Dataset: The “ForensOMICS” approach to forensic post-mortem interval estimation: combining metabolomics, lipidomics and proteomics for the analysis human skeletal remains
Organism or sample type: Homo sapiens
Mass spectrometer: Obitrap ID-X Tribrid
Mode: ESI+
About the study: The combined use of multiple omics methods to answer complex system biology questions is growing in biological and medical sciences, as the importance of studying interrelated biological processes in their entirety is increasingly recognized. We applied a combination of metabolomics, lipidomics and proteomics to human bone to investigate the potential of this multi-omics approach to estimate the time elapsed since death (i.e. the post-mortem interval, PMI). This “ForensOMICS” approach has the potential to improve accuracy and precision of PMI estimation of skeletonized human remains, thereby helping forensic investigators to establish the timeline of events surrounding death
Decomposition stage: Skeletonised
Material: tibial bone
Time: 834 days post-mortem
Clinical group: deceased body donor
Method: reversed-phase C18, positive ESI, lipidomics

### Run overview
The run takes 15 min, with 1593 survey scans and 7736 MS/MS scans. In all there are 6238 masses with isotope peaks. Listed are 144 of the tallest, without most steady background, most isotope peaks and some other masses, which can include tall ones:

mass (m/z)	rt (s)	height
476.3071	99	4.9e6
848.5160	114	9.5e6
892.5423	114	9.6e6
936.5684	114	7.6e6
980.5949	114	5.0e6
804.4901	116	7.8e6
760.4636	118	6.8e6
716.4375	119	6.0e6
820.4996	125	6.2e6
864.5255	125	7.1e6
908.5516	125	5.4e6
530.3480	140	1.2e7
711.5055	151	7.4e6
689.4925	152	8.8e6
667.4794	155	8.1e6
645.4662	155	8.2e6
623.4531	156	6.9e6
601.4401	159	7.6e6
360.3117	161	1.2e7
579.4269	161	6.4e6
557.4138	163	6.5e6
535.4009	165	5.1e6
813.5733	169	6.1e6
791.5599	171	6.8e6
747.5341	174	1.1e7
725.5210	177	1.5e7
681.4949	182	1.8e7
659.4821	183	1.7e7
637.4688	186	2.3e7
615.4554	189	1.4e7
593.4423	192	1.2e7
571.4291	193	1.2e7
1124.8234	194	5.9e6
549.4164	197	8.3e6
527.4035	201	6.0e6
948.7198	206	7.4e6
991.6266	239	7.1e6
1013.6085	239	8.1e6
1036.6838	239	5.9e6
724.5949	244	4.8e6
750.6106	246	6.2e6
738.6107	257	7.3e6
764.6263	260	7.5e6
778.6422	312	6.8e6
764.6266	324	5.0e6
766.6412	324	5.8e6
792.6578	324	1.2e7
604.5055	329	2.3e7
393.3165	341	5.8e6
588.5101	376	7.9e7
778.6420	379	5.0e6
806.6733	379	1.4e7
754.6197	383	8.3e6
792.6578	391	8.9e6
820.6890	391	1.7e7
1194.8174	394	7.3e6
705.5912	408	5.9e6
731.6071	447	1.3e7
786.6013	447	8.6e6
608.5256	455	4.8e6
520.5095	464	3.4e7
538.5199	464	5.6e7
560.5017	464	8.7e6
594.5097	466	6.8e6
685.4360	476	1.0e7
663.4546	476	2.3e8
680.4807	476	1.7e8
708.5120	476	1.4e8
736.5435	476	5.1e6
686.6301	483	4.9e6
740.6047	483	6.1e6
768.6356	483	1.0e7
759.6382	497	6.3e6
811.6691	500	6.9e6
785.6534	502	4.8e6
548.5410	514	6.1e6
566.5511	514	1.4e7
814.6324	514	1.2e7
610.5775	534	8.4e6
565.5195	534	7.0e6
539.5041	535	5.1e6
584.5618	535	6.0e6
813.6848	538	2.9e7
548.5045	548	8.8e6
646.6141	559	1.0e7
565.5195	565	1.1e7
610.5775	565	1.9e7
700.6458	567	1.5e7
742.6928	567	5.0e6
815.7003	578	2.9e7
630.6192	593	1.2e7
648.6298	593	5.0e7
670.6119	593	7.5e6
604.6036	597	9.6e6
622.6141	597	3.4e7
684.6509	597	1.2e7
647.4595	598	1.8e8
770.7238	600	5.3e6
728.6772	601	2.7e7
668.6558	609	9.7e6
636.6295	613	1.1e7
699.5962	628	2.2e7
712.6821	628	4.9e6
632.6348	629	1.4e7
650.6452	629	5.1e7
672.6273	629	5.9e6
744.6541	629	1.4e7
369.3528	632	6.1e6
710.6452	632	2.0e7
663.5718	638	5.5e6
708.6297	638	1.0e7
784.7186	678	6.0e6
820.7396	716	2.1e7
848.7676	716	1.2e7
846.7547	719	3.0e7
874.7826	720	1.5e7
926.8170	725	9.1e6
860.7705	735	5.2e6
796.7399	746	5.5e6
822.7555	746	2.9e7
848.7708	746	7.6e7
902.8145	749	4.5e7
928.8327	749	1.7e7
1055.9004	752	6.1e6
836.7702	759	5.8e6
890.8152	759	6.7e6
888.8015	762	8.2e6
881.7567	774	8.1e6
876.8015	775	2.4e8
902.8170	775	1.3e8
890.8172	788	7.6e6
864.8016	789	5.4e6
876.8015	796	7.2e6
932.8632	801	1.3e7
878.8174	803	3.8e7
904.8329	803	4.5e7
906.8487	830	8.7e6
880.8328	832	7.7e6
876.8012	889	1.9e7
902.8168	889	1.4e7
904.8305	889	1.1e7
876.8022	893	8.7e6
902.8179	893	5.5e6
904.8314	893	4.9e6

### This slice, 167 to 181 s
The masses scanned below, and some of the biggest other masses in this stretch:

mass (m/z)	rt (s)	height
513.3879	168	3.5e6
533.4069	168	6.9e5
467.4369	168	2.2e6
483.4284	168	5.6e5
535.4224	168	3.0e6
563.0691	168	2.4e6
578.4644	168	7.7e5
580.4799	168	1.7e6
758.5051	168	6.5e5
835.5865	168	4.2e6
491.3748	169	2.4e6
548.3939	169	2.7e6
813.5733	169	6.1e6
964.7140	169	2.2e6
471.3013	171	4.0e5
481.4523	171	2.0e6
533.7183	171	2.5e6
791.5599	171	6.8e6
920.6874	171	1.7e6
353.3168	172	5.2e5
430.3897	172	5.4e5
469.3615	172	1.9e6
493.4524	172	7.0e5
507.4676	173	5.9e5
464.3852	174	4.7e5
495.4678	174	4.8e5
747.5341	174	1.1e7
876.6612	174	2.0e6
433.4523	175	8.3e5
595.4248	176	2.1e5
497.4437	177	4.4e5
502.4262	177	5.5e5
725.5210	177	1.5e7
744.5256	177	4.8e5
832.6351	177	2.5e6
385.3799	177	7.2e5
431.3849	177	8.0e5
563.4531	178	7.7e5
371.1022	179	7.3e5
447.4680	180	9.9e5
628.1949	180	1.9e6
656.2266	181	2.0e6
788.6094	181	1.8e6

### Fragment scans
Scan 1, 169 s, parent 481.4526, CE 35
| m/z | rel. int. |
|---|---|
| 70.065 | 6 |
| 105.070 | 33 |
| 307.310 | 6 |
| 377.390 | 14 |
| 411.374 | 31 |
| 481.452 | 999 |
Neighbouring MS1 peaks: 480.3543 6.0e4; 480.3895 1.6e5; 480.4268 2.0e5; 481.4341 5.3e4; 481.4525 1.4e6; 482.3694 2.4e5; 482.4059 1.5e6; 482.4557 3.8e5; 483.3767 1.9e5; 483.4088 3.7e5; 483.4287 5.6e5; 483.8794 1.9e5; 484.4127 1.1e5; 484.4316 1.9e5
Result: Ion formula C33H57N2+; adduct and structure open. (p = 0.98).
Peak formulas, by exact mass:
- m/z 481.452 precursor
- m/z 411.374 C28H47N2+ (loss of C5H10)
- m/z 377.390 C25H49N2+
- m/z 307.310 C20H39N2+
- m/z 105.070 C8H9+
- m/z 70.065 C4H8N+

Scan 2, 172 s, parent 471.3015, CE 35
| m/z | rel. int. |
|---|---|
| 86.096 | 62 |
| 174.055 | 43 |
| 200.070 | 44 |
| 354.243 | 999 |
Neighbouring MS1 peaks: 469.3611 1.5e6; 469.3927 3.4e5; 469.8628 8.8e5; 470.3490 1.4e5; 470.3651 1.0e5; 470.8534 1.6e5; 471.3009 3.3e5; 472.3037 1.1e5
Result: Low-mass fragments fit 86.096 C5H12N+. Formula candidates: C31H39N2O2+, score 0.31. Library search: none.

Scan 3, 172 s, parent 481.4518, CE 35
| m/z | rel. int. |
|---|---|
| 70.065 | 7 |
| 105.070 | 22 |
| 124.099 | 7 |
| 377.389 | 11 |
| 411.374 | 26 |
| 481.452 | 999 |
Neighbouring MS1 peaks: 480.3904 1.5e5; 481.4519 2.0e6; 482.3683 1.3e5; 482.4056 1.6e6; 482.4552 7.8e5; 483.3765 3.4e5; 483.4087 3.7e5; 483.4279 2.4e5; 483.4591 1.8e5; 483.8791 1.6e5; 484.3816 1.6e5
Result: Ion formula C33H57N2+; adduct and structure open. (p = 0.98).
Peak formulas, by exact mass:
- m/z 481.452 precursor
- m/z 411.374 C28H47N2+ (loss of C5H10)
- m/z 377.389 C25H49N2+
- m/z 105.070 C8H9+
- m/z 70.065 C4H8N+

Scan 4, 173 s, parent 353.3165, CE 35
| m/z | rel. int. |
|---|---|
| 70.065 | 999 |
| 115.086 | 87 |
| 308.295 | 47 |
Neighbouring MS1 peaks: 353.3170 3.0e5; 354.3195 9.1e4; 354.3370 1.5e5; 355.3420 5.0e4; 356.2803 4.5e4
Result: [M+H]+ of C21H40N2O2; a weak lead is N-hexadecanoylpyrrolidine-2-carboxamide, CCCCCCCCCCCCCCCC(=O)NC(=O)C1CCCN1 or something close to it. (p = 0.67). Likely class: Carboxylic acids and derivatives.
Peak formulas, by exact mass:
- m/z 308.295 C20H38NO+ (loss of CH3NO)
- m/z 115.086 C5H11N2O+
- m/z 70.065 C4H8N+

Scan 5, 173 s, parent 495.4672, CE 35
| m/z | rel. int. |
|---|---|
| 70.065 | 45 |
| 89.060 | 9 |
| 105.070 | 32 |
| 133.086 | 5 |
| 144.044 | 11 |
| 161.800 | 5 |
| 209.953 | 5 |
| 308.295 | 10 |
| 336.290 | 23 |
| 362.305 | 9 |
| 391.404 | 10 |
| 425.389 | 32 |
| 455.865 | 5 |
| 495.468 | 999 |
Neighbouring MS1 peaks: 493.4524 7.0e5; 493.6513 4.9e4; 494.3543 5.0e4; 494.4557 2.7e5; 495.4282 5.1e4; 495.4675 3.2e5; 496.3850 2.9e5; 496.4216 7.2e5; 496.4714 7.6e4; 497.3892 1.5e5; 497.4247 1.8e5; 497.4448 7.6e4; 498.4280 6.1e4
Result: Low-mass fragments fit 105.070 C8H9+, 89.060 C4H9O2+, 70.065 C4H8N+. No confident formula. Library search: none.

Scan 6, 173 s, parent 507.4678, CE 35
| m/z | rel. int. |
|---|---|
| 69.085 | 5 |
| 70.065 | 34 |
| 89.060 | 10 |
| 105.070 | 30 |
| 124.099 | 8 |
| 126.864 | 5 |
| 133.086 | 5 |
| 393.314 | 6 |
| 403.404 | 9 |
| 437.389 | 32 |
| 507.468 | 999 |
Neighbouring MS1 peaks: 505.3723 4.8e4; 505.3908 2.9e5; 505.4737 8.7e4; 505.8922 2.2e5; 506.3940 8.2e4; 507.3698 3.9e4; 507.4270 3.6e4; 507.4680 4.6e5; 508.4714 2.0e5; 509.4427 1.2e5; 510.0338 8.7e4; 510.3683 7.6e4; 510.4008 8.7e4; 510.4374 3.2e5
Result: Low-mass fragments fit 105.070 C8H9+, 89.060 C4H9O2+, 70.065 C4H8N+. No confident formula. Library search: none.

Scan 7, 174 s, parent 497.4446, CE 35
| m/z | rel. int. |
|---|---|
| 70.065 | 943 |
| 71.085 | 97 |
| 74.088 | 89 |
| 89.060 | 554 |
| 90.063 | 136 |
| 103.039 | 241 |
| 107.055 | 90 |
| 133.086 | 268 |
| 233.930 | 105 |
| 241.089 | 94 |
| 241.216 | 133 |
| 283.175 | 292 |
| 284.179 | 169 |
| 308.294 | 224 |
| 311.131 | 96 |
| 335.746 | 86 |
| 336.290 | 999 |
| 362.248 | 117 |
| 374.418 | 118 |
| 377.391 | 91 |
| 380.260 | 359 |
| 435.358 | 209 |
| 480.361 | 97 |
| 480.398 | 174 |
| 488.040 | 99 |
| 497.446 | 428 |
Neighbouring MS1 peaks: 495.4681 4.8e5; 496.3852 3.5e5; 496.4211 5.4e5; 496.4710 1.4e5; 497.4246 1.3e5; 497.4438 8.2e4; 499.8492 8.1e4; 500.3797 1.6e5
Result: Low-mass fragments fit 103.039 C4H7O3+, 89.060 C4H9O2+, 71.085 C5H11+, 70.065 C4H8N+. No confident formula. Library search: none. The spectrum may be mixed.

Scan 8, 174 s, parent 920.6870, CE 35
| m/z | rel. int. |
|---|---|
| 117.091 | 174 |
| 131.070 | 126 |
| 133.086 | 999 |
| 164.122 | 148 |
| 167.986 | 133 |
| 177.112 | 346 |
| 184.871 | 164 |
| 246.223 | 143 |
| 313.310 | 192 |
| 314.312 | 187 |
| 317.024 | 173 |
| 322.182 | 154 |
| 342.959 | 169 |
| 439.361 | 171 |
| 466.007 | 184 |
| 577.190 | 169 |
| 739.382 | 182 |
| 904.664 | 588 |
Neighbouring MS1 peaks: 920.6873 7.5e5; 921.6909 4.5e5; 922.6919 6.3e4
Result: Tentative composition C46H98NO16+. This scan alone may not settle the call.

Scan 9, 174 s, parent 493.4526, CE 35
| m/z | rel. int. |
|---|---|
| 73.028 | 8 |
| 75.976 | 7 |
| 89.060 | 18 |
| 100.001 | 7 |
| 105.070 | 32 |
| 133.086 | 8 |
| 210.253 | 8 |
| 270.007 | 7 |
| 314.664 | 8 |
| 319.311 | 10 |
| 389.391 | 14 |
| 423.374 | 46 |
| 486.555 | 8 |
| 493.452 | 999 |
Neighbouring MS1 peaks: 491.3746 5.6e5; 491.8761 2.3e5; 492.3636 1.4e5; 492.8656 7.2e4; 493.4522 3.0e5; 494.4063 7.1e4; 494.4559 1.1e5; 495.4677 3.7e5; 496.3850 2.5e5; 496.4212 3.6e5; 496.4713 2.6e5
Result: Low-mass fragments fit 105.070 C8H9+, 89.060 C4H9O2+, 73.028 C3H5O2+. No confident formula. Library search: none.

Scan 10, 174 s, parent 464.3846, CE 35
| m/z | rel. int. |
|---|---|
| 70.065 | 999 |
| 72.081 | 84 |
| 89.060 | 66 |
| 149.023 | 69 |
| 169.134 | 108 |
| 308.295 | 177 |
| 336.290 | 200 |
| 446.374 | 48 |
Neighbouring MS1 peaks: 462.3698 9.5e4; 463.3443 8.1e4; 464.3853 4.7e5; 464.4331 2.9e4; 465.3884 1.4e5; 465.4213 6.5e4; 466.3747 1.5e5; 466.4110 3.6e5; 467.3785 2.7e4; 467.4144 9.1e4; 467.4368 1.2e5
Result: Tentative composition C27H50N3O3+. (p = 0.56).
Peak formulas, by exact mass:
- m/z 446.374 C27H48N3O2+ (loss of H2O)
- m/z 336.290 C21H38NO2+
- m/z 308.295 C20H38NO+
- m/z 169.134 C9H17N2O+
- m/z 149.023 C8H5O3+
- m/z 72.081 C4H10N+
- m/z 70.065 C4H8N+

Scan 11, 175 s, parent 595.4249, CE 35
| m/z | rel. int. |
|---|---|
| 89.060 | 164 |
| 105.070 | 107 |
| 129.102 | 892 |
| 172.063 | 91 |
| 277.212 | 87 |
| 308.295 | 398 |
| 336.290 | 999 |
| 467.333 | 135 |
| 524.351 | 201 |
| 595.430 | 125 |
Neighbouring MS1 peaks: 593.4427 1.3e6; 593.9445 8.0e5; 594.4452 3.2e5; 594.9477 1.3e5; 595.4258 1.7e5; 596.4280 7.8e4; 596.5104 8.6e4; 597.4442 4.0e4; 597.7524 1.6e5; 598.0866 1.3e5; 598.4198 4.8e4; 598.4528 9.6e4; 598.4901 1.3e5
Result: Low-mass fragments fit 129.102 C6H13N2O+, 105.070 C8H9+, 89.060 C4H9O2+. No confident formula. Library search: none.

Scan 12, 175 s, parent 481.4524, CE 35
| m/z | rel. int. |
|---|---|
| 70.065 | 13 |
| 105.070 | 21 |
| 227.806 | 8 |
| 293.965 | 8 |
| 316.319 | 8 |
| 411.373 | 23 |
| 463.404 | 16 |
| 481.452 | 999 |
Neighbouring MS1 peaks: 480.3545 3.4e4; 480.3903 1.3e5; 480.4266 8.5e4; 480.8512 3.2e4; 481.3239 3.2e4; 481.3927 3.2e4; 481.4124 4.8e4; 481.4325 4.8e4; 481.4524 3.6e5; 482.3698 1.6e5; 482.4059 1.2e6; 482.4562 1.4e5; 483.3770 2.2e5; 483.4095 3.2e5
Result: Ion formula C33H57N2+; adduct and structure open. This scan alone may not settle the call. (p = 0.96).
Peak formulas, by exact mass:
- m/z 481.452 precursor
- m/z 411.373 C28H47N2+ (loss of C5H10)
- m/z 105.070 C8H9+
- m/z 70.065 C4H8N+

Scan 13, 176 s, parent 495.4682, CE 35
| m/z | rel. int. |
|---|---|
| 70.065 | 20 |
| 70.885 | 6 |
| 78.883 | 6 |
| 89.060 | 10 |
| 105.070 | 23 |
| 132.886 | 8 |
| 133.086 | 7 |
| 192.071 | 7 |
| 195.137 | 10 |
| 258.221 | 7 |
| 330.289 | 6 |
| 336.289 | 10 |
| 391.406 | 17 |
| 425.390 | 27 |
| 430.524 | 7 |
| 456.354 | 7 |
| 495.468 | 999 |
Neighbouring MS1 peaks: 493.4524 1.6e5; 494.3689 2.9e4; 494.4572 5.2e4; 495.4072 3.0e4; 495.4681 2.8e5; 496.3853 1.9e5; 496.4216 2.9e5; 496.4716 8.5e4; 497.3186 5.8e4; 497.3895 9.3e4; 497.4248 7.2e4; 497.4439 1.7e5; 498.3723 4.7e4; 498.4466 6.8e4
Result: Low-mass fragments fit 105.070 C8H9+, 89.060 C4H9O2+, 70.065 C4H8N+. No confident formula. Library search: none.

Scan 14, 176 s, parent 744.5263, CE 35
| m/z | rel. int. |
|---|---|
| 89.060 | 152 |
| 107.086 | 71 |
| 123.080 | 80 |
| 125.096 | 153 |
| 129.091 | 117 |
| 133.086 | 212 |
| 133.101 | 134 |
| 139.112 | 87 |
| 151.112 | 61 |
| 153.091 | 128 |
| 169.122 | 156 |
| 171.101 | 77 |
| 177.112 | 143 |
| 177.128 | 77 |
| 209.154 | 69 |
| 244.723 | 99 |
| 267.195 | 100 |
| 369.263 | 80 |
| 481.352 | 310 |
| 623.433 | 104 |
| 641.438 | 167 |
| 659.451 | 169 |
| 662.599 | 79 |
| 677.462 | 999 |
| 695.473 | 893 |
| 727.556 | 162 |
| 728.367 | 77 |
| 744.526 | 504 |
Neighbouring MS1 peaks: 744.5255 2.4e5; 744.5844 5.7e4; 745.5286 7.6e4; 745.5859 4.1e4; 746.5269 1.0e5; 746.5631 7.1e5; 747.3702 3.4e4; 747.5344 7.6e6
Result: Formula candidates: C40H74NO11+, score 0.72. Assuming C40H74NO11+: fragment formulas: 695.473 C39H67O10+, 677.462 C39H65O9+, 659.451 C39H63O8+, 481.352 C28H49O6+, 369.263 C21H37O5+, 267.195 C16H27O3+, 209.154 C13H21O2+, 177.128 C12H17O+, 171.101 C9H15O3+, 169.122 C10H17O2+, 153.091 C9H13O2+, 151.112 C10H15O+, 139.112 C9H15O+, 129.091 C7H13O2+, 125.096 C8H13O+, 123.080 C8H11O+, 107.086 C8H11+. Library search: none.

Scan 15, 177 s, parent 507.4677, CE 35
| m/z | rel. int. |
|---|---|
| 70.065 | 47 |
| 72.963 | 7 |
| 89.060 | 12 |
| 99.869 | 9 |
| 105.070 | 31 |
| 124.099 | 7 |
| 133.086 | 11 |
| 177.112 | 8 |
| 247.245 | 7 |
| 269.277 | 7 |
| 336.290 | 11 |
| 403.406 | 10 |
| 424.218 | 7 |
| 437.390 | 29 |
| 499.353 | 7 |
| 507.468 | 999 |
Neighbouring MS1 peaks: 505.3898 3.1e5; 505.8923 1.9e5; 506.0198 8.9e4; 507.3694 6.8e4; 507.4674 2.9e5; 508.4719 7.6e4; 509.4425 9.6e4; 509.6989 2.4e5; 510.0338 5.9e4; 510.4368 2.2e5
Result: Low-mass fragments fit 105.070 C8H9+, 89.060 C4H9O2+, 70.065 C4H8N+. No confident formula. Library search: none.

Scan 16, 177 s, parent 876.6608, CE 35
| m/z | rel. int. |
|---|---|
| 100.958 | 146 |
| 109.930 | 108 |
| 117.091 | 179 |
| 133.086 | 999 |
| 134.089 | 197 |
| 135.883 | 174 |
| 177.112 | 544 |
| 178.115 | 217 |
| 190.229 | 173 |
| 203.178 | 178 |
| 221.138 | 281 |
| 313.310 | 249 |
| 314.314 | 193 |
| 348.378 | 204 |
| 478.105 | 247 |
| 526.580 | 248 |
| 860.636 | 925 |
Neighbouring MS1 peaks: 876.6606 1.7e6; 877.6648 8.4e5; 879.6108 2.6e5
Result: Ion formula C44H94NO15+; adduct and structure open. This scan alone may not settle the call.

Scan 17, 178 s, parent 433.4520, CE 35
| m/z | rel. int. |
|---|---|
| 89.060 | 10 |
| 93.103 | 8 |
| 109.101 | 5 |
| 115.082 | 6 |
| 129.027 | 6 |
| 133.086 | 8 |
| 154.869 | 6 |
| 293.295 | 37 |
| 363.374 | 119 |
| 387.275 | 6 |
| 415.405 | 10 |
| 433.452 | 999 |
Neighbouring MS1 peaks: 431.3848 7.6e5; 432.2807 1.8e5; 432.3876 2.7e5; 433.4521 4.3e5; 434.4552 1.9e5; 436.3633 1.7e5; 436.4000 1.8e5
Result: Tentative composition C29H57N2+. This scan alone may not settle the call. (p = 0.73).
Peak formulas, by exact mass:
- m/z 433.452 precursor
- m/z 363.374 C24H47N2+ (loss of C5H10)
- m/z 293.295 C19H37N2+
- m/z 109.101 C8H13+
Structure candidates for C29H57N2 [M]+, most likely first:
- 1-decyl-3-pentyl-2-undecylimidazol-3-ium, CCCCCCCCCCCc1n(CCCCCCCCCC)cc[n+]1CCCCC 0.14
- 1-heptyl-3-pentyl-2-tetradecylimidazol-3-ium, CCCCCCCCCCCCCCc1n(CCCCCCC)cc[n+]1CCCCC 0.03
- none of these 0.83

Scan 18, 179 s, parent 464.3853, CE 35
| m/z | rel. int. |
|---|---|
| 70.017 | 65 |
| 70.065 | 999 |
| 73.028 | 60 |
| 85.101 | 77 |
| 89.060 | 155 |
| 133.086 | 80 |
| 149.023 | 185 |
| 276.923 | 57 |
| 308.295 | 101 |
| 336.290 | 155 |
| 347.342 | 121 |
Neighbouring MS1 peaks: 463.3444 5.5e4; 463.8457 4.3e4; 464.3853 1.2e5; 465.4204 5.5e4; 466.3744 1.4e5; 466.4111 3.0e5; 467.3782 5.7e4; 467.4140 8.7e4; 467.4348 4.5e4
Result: Tentative composition C27H50N3O3+. (p = 0.56).
Peak formulas, by exact mass:
- m/z 347.342 C23H43N2+
- m/z 336.290 C21H38NO2+
- m/z 308.295 C20H38NO+
- m/z 149.023 C8H5O3+
- m/z 85.101 C6H13+
- m/z 73.028 C3H5O2+
- m/z 70.065 C4H8N+

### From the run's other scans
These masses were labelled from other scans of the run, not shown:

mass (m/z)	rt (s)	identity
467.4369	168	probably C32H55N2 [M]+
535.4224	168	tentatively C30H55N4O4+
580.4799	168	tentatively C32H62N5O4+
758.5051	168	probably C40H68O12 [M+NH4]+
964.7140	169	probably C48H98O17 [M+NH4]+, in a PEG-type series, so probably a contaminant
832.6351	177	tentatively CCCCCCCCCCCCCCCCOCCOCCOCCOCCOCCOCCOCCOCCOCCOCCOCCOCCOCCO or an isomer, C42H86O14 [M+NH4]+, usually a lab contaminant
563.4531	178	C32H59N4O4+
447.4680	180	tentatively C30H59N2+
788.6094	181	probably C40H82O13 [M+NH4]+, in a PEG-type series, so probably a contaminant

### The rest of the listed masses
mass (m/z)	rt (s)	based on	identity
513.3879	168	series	likely a PEG-type polymer or detergent, in a series with steps of C2H4O
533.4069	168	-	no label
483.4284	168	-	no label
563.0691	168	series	likely a PEG-type polymer or detergent, in a series with steps of C2H4O
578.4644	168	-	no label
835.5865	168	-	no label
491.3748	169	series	likely a PEG-type polymer or detergent, in a series with steps of C2H4O
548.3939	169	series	likely a PEG-type polymer or detergent, in a series with steps of C2H4O
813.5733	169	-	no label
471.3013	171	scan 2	no label
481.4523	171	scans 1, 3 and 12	C33H57N2+
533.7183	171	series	likely a PEG-type polymer or detergent, in a series with steps of C2H4O
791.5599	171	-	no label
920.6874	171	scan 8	tentatively C46H98NO16+, in a PEG-type series, so probably a contaminant
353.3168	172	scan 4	tentatively N-hexadecanoylpyrrolidine-2-carboxamide or an isomer, C21H40N2O2 [M+H]+
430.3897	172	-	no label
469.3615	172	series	likely a PEG-type polymer or detergent, in a series with steps of C2H4O
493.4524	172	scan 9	no label
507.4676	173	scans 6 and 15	no label
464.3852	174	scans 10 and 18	tentatively C27H50N3O3+
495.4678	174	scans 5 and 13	no label
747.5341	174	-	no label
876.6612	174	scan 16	probably C44H94NO15+, in a PEG-type series, so probably a contaminant
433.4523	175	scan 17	tentatively C29H57N2+
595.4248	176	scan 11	no label
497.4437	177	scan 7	no label
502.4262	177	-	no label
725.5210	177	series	likely a PEG-type polymer or detergent, in a series with steps of C2H4O
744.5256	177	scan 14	no label
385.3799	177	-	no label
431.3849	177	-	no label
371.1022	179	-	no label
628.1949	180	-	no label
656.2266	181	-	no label